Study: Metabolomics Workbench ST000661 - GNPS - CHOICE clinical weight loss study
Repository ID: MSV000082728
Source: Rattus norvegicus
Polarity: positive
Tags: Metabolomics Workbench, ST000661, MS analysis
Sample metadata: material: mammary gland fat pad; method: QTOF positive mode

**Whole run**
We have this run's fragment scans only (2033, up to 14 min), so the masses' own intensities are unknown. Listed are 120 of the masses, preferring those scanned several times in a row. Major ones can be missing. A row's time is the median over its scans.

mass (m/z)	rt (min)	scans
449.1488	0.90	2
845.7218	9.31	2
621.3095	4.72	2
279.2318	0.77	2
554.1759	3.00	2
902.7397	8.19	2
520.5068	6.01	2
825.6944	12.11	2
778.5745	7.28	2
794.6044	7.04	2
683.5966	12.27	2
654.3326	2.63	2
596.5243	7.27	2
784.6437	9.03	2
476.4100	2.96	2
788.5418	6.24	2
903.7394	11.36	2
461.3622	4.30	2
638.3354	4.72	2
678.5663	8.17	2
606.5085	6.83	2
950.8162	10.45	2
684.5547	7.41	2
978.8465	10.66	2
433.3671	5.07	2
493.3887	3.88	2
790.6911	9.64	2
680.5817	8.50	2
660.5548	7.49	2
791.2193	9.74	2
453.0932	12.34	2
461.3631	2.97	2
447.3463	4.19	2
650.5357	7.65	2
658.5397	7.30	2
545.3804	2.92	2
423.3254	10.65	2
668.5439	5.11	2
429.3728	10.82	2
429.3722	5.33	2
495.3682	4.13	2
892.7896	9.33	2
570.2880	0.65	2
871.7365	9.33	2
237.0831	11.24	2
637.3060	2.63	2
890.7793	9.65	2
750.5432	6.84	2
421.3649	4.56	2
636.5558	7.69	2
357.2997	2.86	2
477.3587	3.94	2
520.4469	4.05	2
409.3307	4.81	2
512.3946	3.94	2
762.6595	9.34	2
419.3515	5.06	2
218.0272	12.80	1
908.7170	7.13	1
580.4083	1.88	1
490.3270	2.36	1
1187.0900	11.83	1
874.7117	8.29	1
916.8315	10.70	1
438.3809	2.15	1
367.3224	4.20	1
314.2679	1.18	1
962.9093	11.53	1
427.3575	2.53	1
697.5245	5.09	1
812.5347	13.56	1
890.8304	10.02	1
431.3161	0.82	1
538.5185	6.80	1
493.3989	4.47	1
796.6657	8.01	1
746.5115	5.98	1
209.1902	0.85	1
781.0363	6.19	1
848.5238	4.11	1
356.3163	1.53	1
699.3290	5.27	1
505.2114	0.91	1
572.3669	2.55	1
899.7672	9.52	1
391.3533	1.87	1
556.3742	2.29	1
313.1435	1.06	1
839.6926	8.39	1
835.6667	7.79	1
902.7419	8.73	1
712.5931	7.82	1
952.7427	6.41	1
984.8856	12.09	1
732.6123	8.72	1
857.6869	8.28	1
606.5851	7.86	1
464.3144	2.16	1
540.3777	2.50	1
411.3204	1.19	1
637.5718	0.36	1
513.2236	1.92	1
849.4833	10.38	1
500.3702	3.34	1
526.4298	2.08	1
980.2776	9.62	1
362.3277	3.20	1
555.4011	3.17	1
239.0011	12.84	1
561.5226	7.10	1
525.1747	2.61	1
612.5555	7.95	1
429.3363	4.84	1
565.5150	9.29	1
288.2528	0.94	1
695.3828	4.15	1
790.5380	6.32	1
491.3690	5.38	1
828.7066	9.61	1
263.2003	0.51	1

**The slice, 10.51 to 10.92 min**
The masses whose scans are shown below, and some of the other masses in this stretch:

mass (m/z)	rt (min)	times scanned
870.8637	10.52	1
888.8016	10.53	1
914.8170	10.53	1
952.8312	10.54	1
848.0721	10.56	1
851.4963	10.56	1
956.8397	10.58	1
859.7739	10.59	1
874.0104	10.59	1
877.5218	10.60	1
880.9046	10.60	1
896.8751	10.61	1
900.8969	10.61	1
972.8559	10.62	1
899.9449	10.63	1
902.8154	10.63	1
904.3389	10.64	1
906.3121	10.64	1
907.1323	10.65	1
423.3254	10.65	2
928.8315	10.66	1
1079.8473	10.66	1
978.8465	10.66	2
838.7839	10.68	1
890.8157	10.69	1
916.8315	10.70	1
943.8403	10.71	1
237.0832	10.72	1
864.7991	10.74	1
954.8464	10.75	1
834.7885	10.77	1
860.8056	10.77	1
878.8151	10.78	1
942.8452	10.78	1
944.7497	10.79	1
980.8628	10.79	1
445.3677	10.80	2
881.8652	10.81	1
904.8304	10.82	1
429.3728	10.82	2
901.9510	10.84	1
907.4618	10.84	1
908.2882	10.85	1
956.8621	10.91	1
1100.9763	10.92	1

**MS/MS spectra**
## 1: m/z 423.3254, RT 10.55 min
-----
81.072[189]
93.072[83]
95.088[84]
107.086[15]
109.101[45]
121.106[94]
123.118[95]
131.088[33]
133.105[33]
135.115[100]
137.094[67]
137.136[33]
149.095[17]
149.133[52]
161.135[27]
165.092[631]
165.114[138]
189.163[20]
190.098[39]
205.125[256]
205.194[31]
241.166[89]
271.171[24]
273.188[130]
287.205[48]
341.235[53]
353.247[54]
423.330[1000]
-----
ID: Tentative composition C29H43O2+. A better scan would help confirm this.

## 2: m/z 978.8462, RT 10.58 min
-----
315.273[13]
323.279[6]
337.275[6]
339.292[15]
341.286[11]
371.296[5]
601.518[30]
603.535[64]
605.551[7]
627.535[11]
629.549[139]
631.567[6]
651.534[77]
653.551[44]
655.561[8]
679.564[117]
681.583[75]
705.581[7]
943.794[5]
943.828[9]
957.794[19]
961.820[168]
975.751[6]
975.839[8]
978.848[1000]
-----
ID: Level 3: TG 60:7 | C63H108O6 | [M+NH4]+. Sum composition; the individual chains are not resolved.
Peak formulas, by exact mass: 339.292 = C21H39O3+; 341.286 = C24H37O+; 601.518 = C39H69O4+; 603.535 = C39H71O4+; 605.551 = C39H73O4+; 627.535 = C41H71O4+; 629.549 = C41H73O4+; 651.534 = C43H71O4+; 653.551 = C43H73O4+; 679.564 = C45H75O4+; 681.583 = C45H77O4+; 705.581 = C47H77O4+; 961.820 = C63H109O6+; 978.848 = C63H112NO6+ (precursor)

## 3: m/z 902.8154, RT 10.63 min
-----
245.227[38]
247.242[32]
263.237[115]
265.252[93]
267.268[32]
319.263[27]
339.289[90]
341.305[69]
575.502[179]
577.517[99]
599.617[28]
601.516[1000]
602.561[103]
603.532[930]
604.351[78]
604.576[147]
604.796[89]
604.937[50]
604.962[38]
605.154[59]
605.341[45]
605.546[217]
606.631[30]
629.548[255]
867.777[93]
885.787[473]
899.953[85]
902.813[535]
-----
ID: [M+NH4]+ of TG 54:3, C57H104O6 (rule-based lipid annotation).
Peak formulas, by exact mass: 263.237 = C18H31O+; 265.252 = C18H33O+; 339.289 = C21H39O3+; 341.305 = C21H41O3+; 575.502 = C37H67O4+; 577.517 = C37H69O4+; 629.548 = C41H73O4+; 867.777 = C57H103O5+; 885.787 = C57H105O6+; 902.813 = C57H108NO6+ (precursor)

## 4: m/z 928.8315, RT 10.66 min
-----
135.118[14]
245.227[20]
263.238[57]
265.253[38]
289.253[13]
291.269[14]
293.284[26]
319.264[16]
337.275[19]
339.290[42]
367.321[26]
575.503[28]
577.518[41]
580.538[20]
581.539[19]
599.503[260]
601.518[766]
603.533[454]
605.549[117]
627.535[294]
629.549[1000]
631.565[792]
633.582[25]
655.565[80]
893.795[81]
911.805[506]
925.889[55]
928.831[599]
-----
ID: [M+NH4]+ of TG 56:4, C59H106O6 (rule-based lipid annotation).
Peak formulas, by exact mass: 263.238 = C18H31O+; 339.290 = C21H39O3+; 577.518 = C37H69O4+; 599.503 = C39H67O4+; 601.518 = C39H69O4+; 603.533 = C39H71O4+; 605.549 = C39H73O4+; 627.535 = C41H71O4+; 629.549 = C41H73O4+; 631.565 = C41H75O4+; 655.565 = C43H75O4+; 893.795 = C59H105O5+; 911.805 = C59H107O6+; 928.831 = C59H110NO6+ (precursor)

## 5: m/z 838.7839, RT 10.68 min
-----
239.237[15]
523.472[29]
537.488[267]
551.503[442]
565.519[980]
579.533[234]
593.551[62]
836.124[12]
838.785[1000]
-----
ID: triacylglycerol; TG 49:0; C52H100O6; [M+NH4]+. Sum composition; the individual chains are not resolved.
Peak formulas, by exact mass: 537.488 = C34H65O4+; 551.503 = C35H67O4+; 565.519 = C36H69O4+; 579.533 = C37H71O4+; 593.551 = C38H73O4+; 838.785 = C52H104NO6+ (precursor)

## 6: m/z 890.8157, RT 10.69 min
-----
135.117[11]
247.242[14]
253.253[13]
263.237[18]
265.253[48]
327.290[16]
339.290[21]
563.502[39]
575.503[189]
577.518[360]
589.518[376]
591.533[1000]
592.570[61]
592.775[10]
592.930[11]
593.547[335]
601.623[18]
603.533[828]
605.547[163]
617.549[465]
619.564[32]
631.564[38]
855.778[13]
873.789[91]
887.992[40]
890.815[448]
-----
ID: Lipid: TG 53:2 (C56H104O6, [M+NH4]+). Only the total of carbons and double bonds is known.
Peak formulas, by exact mass: 265.253 = C18H33O+; 575.503 = C37H67O4+; 577.518 = C37H69O4+; 589.518 = C38H69O4+; 591.533 = C38H71O4+; 592.570 = C38H74NO3+; 603.533 = C39H71O4+; 617.549 = C40H73O4+; 873.789 = C56H105O6+; 890.815 = C56H108NO6+ (precursor)

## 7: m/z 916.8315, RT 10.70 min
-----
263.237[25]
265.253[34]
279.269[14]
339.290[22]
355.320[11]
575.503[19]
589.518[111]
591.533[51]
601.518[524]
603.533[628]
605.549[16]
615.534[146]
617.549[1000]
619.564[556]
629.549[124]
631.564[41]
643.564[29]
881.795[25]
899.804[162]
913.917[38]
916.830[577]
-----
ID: [M+NH4]+ of TG 55:3, C58H106O6 (rule-based lipid annotation).
Peak formulas, by exact mass: 589.518 = C38H69O4+; 591.533 = C38H71O4+; 601.518 = C39H69O4+; 603.533 = C39H71O4+; 615.534 = C40H71O4+; 617.549 = C40H73O4+; 619.564 = C40H75O4+; 629.549 = C41H73O4+; 631.564 = C41H75O4+; 899.804 = C58H107O6+; 916.830 = C58H110NO6+ (precursor)

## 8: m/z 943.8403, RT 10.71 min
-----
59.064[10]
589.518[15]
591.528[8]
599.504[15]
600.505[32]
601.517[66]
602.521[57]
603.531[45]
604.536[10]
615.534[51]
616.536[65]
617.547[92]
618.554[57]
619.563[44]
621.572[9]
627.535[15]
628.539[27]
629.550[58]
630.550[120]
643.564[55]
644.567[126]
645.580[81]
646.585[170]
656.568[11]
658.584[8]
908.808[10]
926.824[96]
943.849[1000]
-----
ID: Ion formula C59H111N2O6+; adduct and structure open. This ion alone may not settle the call. Estimated probability 0.93.
Peak formulas, by exact mass: 603.531 = C34H71N2O6+; 617.547 = C35H73N2O6+; 619.563 = C35H75N2O6+; 630.550 = C40H72NO4+; 908.808 = C59H106NO5+; 926.824 = C59H108NO6+; 943.849 = C59H111N2O6+ (precursor)

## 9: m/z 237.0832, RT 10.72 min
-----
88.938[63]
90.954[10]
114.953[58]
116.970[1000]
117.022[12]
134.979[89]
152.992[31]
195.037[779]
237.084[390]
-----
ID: Likely inorganic or metal-containing ion. Estimated probability 0.93.

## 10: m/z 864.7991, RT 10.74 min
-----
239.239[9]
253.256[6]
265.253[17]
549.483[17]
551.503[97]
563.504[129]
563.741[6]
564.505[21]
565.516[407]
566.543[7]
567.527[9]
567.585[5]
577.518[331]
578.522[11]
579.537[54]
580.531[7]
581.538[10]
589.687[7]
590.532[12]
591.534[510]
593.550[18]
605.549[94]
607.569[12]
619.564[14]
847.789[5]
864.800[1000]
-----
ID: Lipid: TG 51:1 (C54H102O6, [M+NH4]+).
Peak formulas, by exact mass: 551.503 = C35H67O4+; 563.504 = C36H67O4+; 577.518 = C37H69O4+; 579.537 = C37H71O4+; 591.534 = C38H71O4+; 605.549 = C39H73O4+; 864.800 = C54H106NO6+ (precursor)

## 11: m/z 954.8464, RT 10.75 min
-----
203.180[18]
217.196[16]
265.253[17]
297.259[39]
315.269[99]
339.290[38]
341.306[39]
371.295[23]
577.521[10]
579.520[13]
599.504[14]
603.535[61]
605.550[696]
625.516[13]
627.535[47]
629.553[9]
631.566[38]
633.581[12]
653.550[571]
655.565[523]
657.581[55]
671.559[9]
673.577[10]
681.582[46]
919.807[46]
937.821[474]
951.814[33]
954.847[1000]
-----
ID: Level 3: TG 58:5 | C61H108O6 | [M+NH4]+. Only the total of carbons and double bonds is known.
Peak formulas, by exact mass: 297.259 = C22H33+; 315.269 = C22H35O+; 339.290 = C21H39O3+; 341.306 = C21H41O3+; 603.535 = C39H71O4+; 605.550 = C39H73O4+; 627.535 = C41H71O4+; 631.566 = C41H75O4+; 653.550 = C43H73O4+; 655.565 = C43H75O4+; 657.581 = C43H77O4+; 681.582 = C45H77O4+; 937.821 = C61H109O6+; 954.847 = C61H112NO6+ (precursor)

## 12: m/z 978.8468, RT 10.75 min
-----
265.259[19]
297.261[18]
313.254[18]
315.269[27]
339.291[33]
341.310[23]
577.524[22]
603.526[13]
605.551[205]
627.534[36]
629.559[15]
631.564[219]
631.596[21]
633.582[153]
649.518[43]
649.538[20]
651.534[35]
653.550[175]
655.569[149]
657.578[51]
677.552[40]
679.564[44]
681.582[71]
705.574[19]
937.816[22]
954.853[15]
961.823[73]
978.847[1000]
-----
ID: Level 3: TG 60:7 | C63H108O6 | [M+NH4]+. Only the total of carbons and double bonds is known.
Peak formulas, by exact mass: 313.254 = C22H33O+; 315.269 = C22H35O+; 339.291 = C21H39O3+; 341.310 = C24H39N+•; 605.551 = C39H73O4+; 627.534 = C41H71O4+; 631.564 = C41H75O4+; 633.582 = C41H77O4+; 649.518 = C43H69O4+; 649.538 = C40H73O6+; 651.534 = C43H71O4+; 653.550 = C43H73O4+; 655.569 = C43H75O4+; 677.552 = C45H73O4+; 679.564 = C45H75O4+; 681.582 = C45H77O4+; 961.823 = C63H109O6+; 978.847 = C63H112NO6+ (precursor)

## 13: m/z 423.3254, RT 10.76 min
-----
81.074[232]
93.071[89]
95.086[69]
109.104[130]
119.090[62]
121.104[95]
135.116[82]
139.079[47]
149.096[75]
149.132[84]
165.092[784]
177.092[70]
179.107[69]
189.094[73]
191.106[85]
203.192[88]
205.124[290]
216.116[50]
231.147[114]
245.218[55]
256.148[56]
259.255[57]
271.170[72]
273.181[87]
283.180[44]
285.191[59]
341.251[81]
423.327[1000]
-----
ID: Tentative composition C29H43O2+. A better scan would help confirm this. Estimated probability 0.78.
Peak formulas, by exact mass: 95.086 = C7H11+; 149.096 = C10H13O+; 149.132 = C11H17+; 165.092 = C10H13O2+; 177.092 = C11H13O2+; 179.107 = C11H15O2+; 191.106 = C12H15O2+; 205.124 = C13H17O2+; 271.170 = C18H23O2+; 423.327 = C29H43O2+ (precursor)
Ranked candidates: 0.23 Vatiquinone, CC(C)=CCCC(C)=CCCC(C)=CCCC(C)(O)CCC1=C(C)C(=O)C(C)=C(C)C1=O as [M+H-H2O]+; 0.07 CC(C)=CCCC(C)=CC=CC(C)=CCCC1(C)CCc2c(C)c(O)c(C)c(C)c2O1 as [M+H]+; 0.70 none of these

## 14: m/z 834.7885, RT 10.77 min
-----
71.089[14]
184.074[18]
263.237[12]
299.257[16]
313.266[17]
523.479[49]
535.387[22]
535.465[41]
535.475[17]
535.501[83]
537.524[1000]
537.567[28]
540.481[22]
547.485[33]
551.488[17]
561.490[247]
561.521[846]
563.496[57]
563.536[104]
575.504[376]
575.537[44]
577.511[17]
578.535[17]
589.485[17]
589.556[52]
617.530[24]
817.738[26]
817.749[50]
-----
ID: Tentative composition C53H104NO5+. A better scan would help confirm this.

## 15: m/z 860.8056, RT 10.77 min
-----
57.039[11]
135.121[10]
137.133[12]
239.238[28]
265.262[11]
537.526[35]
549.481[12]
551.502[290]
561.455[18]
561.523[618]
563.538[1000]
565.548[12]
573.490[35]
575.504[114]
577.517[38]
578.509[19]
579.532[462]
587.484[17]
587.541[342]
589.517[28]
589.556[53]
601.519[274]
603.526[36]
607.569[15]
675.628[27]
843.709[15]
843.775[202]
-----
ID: Ion formula C55H106NO5+; adduct and structure open.

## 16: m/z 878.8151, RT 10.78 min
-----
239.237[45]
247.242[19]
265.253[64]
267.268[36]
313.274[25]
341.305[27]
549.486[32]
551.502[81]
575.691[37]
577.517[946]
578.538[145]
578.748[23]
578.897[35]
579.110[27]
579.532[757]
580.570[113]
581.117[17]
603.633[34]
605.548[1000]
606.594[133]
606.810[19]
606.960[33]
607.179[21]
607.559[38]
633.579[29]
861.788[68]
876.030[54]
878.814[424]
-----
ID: Lipid: TG 52:1 (C55H104O6, [M+NH4]+). Only the total of carbons and double bonds is known.
Peak formulas, by exact mass: 239.237 = C16H31O+; 265.253 = C18H33O+; 551.502 = C35H67O4+; 577.517 = C37H69O4+; 580.570 = C37H74NO3+; 861.788 = C55H105O6+; 878.814 = C55H108NO6+ (precursor)

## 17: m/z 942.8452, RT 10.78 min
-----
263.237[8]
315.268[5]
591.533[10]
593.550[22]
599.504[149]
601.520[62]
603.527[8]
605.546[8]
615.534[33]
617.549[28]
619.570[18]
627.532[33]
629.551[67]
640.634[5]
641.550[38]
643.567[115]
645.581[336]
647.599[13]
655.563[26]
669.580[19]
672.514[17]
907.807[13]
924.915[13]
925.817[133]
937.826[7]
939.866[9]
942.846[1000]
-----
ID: Ion formula C60H112NO6+; adduct and structure open. Estimated probability 0.99.
Peak formulas, by exact mass: 593.550 = C38H73O4+; 599.504 = C39H67O4+; 601.520 = C39H69O4+; 615.534 = C40H71O4+; 617.549 = C40H73O4+; 619.570 = C40H75O4+; 629.551 = C41H73O4+; 641.550 = C42H73O4+; 643.567 = C42H75O4+; 645.581 = C42H77O4+; 669.580 = C44H77O4+; 942.846 = C60H112NO6+ (precursor)

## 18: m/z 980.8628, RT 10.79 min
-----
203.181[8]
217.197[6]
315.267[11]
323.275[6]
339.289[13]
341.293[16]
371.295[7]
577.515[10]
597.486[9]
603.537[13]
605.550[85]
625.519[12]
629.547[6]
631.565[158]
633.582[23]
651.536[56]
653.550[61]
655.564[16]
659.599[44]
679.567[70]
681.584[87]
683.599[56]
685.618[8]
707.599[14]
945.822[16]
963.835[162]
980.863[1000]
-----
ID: Lipid: TG 60:6 (C63H110O6, [M+NH4]+).
Peak formulas, by exact mass: 203.181 = C15H23+; 339.289 = C21H39O3+; 371.295 = C25H39O2+; 597.486 = C39H65O4+; 603.537 = C39H71O4+; 605.550 = C39H73O4+; 625.519 = C41H69O4+; 631.565 = C41H75O4+; 633.582 = C41H77O4+; 651.536 = C43H71O4+; 653.550 = C43H73O4+; 655.564 = C43H75O4+; 659.599 = C43H79O4+; 679.567 = C45H75O4+; 681.584 = C45H77O4+; 683.599 = C45H79O4+; 685.618 = C45H81O4+; 707.599 = C47H79O4+; 963.835 = C63H111O6+; 980.863 = C63H114NO6+ (precursor)

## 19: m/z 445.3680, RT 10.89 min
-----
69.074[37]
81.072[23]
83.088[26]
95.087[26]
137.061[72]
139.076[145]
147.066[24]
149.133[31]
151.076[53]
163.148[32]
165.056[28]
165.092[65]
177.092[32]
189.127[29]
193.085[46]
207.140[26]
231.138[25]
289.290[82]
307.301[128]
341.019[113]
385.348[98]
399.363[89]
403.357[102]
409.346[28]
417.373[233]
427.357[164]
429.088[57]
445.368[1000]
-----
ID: Ion formula C29H49O3+; adduct and structure open. Estimated probability 0.98.
Peak formulas, by exact mass: 137.061 = C8H9O2+; 139.076 = C8H11O2+; 149.133 = C11H17+; 151.076 = C9H11O2+; 163.148 = C12H19+; 165.092 = C10H13O2+; 177.092 = C11H13O2+; 189.127 = C13H17O+; 193.085 = C11H13O3+; 231.138 = C15H19O2+; 289.290 = C21H37+; 307.301 = C21H39O+; 385.348 = C27H45O+; 399.363 = C28H47O+; 403.357 = C27H47O2+; 409.346 = C29H45O+; 417.373 = C28H49O2+; 427.357 = C29H47O2+; 445.368 = C29H49O3+ (precursor)

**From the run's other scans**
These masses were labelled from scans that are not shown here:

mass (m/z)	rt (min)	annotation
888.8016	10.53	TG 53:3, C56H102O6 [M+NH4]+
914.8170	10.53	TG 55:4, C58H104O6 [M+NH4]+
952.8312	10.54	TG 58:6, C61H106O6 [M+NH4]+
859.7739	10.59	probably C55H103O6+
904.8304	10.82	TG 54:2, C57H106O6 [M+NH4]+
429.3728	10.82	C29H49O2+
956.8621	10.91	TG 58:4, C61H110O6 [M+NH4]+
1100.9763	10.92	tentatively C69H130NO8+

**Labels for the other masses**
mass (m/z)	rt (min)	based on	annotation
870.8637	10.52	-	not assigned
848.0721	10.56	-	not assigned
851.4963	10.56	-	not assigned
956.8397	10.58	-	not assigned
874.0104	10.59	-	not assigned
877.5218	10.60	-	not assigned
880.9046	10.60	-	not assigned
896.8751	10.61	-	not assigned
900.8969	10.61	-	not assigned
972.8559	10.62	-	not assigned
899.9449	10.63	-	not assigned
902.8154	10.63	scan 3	TG 54:3, C57H104O6 [M+NH4]+
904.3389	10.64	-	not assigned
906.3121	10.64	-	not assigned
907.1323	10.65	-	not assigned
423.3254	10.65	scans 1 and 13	tentatively C29H43O2+
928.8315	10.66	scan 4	TG 56:4, C59H106O6 [M+NH4]+
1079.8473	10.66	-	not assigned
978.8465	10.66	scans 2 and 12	TG 60:7, C63H108O6 [M+NH4]+
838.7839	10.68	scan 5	TG 49:0, C52H100O6 [M+NH4]+
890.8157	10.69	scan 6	TG 53:2, C56H104O6 [M+NH4]+
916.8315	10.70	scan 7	TG 55:3, C58H106O6 [M+NH4]+
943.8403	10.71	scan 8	probably C59H111N2O6+
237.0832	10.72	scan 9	probably an inorganic or metal-containing ion
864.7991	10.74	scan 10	TG 51:1, C54H102O6 [M+NH4]+
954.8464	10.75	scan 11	TG 58:5, C61H108O6 [M+NH4]+
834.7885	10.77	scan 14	tentatively C53H104NO5+
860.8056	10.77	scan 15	probably C55H106NO5+
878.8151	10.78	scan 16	TG 52:1, C55H104O6 [M+NH4]+
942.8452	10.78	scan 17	C60H112NO6+
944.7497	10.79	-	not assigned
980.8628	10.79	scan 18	TG 60:6, C63H110O6 [M+NH4]+
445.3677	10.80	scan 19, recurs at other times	C29H49O3+ (perhaps background, or a peak's tail)
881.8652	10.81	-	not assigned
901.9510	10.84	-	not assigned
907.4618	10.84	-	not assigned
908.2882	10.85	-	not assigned